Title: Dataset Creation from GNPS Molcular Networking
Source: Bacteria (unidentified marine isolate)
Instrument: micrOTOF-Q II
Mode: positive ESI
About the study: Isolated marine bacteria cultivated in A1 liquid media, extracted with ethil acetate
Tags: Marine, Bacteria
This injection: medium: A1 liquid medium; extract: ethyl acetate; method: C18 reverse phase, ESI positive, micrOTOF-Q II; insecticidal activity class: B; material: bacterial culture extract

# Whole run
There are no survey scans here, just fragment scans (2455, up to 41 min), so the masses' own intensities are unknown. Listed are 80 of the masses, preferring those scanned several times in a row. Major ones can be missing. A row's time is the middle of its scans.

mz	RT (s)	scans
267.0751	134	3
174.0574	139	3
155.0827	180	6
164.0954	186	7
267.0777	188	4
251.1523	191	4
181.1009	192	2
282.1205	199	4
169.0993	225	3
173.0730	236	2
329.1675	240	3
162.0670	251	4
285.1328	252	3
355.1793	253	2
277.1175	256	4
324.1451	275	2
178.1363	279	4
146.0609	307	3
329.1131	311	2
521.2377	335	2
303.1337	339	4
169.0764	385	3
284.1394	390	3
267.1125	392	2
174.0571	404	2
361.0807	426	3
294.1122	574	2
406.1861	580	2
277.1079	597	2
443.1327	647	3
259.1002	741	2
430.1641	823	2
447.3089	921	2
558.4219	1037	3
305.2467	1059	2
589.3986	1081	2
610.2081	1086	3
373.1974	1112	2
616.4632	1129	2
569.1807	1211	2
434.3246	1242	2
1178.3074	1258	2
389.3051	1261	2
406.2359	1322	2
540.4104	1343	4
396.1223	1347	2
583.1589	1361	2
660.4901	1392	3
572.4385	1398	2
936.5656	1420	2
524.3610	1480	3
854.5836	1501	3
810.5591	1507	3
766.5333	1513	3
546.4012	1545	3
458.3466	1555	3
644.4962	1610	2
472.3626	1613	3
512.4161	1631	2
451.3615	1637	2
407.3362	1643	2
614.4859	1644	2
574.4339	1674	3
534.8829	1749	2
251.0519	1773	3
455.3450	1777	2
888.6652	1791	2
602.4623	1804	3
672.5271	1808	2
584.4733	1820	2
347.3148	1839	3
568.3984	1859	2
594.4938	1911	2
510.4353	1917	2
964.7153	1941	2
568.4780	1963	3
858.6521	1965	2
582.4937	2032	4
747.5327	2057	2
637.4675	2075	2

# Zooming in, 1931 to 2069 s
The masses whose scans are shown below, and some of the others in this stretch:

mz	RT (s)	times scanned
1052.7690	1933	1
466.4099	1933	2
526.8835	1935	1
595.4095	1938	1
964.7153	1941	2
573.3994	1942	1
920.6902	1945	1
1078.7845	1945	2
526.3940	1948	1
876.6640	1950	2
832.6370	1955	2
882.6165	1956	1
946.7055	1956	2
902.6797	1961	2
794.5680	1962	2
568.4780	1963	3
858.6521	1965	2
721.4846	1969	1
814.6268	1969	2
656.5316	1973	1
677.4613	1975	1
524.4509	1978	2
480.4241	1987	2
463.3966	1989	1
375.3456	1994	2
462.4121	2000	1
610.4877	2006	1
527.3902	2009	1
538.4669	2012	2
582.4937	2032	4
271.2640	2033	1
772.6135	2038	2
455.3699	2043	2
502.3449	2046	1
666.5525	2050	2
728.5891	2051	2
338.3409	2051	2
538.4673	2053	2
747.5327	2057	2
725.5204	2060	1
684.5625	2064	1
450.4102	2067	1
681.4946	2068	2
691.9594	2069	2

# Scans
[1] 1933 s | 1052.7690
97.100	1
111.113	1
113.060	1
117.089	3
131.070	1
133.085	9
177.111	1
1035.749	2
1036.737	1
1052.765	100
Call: Ion C52H110NO19+, likely [M+NH4]+ of C52H106O19; structure open.
Ranked candidates for C52H106O19 [M+NH4]+:
CCCCCCCCCCCCCCCCOCCOCCOCCOCCOCCOCCOCCOCCOCCOCCOCCOCCOCCOCCOCCOCCOCCOCCO: 0.46
none of these: 0.54
Peaks:
97.100 C7H13+
113.060 C6H9O2+
117.089 C6H13O2+
131.070 C6H11O3+
133.085 C6H13O3+
177.111 C8H17O4+
1036.737 C51H106NO19+ loss of CH4
1052.765 C52H110NO19+ (precursor)

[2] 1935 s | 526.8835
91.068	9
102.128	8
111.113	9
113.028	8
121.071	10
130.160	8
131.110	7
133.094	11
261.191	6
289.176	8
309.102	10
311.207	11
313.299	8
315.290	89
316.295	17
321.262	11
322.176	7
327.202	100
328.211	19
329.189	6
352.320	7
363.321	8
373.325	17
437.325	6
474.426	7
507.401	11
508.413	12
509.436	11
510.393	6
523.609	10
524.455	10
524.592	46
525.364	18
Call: Fragments with one fitting formula: 130.160 C8H20N+, 102.128 C6H16N+.

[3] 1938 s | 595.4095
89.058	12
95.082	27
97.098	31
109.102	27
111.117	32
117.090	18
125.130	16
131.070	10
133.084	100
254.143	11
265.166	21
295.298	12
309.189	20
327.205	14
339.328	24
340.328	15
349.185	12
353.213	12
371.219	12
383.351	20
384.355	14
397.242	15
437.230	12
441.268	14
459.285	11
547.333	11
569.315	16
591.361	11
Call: Fragments with one fitting formula: 111.117 C8H15+, 109.102 C8H13+.

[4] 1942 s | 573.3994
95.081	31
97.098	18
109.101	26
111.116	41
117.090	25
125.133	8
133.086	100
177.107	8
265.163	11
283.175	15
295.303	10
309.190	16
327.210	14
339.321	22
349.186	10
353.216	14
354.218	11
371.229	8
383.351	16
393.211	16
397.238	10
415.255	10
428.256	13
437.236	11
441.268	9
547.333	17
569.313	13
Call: Fragments with one fitting formula: 125.133 C9H17+, 111.116 C8H15+, 109.101 C8H13+.

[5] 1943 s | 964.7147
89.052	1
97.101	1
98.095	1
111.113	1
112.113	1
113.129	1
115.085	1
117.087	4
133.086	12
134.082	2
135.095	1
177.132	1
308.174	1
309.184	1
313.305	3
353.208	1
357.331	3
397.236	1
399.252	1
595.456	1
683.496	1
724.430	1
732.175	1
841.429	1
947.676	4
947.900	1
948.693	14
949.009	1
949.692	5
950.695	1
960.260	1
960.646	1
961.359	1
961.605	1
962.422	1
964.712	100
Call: Precursor loses NH3 to 947.676. Fragments with one fitting formula: 115.085 C5H11N2O+, 112.113 C7H14N+, 98.095 C6H12N+, 97.101 C7H13+.

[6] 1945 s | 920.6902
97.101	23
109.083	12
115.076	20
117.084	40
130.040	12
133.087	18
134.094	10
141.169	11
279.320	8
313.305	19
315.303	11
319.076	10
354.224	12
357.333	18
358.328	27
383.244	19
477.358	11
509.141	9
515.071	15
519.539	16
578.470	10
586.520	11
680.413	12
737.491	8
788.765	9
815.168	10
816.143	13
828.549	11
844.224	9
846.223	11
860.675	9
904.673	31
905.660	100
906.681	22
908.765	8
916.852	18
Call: Fragments with one fitting formula: 115.076 C6H11O2+, 97.101 C7H13+.

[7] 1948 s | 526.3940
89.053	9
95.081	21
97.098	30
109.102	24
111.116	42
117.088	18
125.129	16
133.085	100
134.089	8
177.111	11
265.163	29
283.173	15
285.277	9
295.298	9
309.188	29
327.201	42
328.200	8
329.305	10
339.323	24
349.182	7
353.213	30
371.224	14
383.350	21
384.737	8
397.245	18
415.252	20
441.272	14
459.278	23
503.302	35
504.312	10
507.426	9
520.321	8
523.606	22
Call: Fragments with one fitting formula: 111.116 C8H15+, 109.102 C8H13+.

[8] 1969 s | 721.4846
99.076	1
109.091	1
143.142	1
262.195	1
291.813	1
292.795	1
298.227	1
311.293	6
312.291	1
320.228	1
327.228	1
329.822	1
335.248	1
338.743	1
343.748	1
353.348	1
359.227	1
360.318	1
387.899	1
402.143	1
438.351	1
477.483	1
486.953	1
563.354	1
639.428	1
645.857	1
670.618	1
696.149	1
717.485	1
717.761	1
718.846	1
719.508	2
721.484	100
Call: Ion formula probably C36H74KO11+. Another ion of the same compound would help confirm this.

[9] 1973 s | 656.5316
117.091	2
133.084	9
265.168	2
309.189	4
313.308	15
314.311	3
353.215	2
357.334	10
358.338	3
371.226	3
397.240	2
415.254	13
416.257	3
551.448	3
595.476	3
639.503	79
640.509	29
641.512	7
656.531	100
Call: [M+NH4]+ of C34H70O10; a weak lead is CCCCCCCCCCCCCCCCOCCOCCOCCOCCOCCOCCOCCOCCOCCO or something close to it. Likely class: Organooxygen compounds.
Peaks:
309.189 C14H29O7+
313.308 C20H41O2+
357.334 C22H45O3+
415.254 C18H39O10+
639.503 C34H71O10+ loss of NH3
656.531 C34H74NO10+ (precursor)

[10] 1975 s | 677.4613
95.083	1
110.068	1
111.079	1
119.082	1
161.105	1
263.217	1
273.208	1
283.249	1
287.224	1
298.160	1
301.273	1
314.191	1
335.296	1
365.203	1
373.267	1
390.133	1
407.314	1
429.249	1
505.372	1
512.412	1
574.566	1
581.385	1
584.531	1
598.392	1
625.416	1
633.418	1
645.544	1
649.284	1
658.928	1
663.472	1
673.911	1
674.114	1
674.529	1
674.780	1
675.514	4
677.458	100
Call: Appears at about the same time as scan 9, and together they fit one molecule, C34H70O10, as [M+NH4]+ there and [M+K]+ here. That would make the ion C34H70KO10+.

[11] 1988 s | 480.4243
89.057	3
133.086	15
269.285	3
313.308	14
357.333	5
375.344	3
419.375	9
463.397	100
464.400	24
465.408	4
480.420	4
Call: Ion C26H58NO6+, likely [M+NH4]+ of C26H54O6; structure open.
Ranked candidates for C26H54O6 [M+NH4]+:
2-[2-[2-[2-(2-hexadecoxyethoxy)ethoxy]ethoxy]ethoxy]ethanol, CCCCCCCCCCCCCCCCOCCOCCOCCOCCOCCO: 0.46
none of these: 0.54
Peaks:
419.375 C24H51O5+ loss of C2H7NO
463.397 C26H55O6+ loss of NH3
480.420 C26H58NO6+ (precursor)

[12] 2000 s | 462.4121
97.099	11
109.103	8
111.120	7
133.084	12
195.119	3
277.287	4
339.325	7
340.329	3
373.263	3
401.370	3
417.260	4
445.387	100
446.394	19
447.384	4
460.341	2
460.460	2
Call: Precursor loses NH3 to 445.387. Formula candidates: C30H56NS+ 0.36; C26H56NO5+ 0.33.

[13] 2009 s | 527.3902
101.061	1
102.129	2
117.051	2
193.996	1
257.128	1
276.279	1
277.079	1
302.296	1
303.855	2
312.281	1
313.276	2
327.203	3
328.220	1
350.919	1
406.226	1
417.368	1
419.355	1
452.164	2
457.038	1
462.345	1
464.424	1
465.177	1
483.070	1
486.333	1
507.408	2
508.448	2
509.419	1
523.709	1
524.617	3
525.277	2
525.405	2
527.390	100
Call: Ion formula C28H56NaO7+; adduct and structure open. Another ion of the same compound would help confirm this.

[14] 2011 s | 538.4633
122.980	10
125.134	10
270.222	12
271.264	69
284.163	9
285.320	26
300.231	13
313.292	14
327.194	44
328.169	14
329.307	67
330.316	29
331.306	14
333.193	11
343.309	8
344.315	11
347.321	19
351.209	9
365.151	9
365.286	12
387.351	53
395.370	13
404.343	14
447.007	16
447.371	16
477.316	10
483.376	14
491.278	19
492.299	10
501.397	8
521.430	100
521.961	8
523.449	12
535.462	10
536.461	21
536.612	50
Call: Precursor loses NH3 to 521.430. Fragments with one fitting formula: 125.134 C9H17+. Formula candidates: C36H60NO2+ 0.46.

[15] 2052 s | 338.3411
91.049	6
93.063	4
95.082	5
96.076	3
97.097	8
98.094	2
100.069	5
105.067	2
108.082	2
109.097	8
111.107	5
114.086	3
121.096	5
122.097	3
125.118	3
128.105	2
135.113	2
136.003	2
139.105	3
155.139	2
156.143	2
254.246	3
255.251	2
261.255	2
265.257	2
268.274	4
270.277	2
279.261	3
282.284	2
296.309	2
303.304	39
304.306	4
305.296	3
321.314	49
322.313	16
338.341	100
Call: Ion formula C22H44NO+; adduct and structure open.
Peaks:
108.082 C7H10N+
122.097 C8H12N+
128.105 C7H14NO+
254.246 C16H32NO+ loss of C6H12
261.255 C19H33+
303.304 C22H39+ loss of H2O + NH3
321.314 C22H41O+ loss of NH3
338.341 C22H44NO+ (precursor)

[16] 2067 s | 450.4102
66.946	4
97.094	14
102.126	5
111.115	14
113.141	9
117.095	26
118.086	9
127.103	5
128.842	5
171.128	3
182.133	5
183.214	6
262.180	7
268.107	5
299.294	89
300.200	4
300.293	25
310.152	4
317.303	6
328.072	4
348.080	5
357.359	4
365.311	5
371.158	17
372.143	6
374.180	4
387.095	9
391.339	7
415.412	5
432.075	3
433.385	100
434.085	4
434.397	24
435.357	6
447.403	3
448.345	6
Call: Fragments with one fitting formula: 118.086 C5H12NO2+, 111.115 C8H15+.

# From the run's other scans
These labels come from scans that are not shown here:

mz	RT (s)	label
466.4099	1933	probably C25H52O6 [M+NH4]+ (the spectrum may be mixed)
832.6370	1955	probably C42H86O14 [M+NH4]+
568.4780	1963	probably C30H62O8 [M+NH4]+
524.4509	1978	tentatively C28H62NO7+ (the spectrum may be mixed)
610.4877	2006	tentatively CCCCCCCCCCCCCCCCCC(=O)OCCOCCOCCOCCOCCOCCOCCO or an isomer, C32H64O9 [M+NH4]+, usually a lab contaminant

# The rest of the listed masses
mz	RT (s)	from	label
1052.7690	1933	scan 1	probably C52H106O19 [M+NH4]+
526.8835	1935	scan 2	unassigned
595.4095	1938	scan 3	unassigned
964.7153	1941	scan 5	unassigned
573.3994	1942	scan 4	unassigned
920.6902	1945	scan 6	unassigned
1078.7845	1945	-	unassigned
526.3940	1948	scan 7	unassigned
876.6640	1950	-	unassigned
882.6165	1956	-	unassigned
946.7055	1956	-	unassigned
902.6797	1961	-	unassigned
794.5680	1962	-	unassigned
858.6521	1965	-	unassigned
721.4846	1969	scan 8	tentatively C36H74KO11+
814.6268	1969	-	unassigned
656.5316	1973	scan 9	tentatively CCCCCCCCCCCCCCCCOCCOCCOCCOCCOCCOCCOCCOCCOCCO or an isomer, C34H70O10 [M+NH4]+, usually a lab contaminant
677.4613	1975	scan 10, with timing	probably [M+K]+ of the molecule that gives 656.5316 (tentatively CCCCCCCCCCCCCCCCOCCOCCOCCOCCOCCOCCOCCOCCOCCO or an isomer), usually a lab contaminant
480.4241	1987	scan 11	probably C26H54O6 [M+NH4]+
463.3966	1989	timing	probably [M+H]+ of the molecule that gives 480.4241 (C26H54O6)
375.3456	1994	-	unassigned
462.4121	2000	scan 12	unassigned
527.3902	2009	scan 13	probably C28H56NaO7+
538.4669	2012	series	likely a PEG-type polymer or detergent, one of a series with steps of C2H4O
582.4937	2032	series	likely a PEG-type polymer or detergent, one of a series with steps of C2H4O
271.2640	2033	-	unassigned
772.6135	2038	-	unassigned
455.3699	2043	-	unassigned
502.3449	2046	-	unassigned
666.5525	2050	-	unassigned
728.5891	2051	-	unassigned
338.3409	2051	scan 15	C22H44NO+
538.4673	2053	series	likely a PEG-type polymer or detergent, one of a series with steps of C2H4O
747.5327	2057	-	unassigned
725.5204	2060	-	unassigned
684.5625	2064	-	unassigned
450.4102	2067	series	likely a PEG-type polymer or detergent, one of a series with steps of C2H4O
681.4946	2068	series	likely a PEG-type polymer or detergent, one of a series with steps of C2H4O
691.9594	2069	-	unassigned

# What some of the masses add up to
- At 1973 s, 2 masses probably come from one molecule, tentatively CCCCCCCCCCCCCCCCOCCOCCOCCOCCOCCOCCOCCOCCOCCO or an isomer (C34H70O10), usually a lab contaminant: 656.5316 [M+NH4]+ and 677.4613 [M+K]+.
- At 1987 s, 2 masses probably come from one molecule, C26H54O6: 480.4241 [M+NH4]+ and 463.3966 [M+H]+.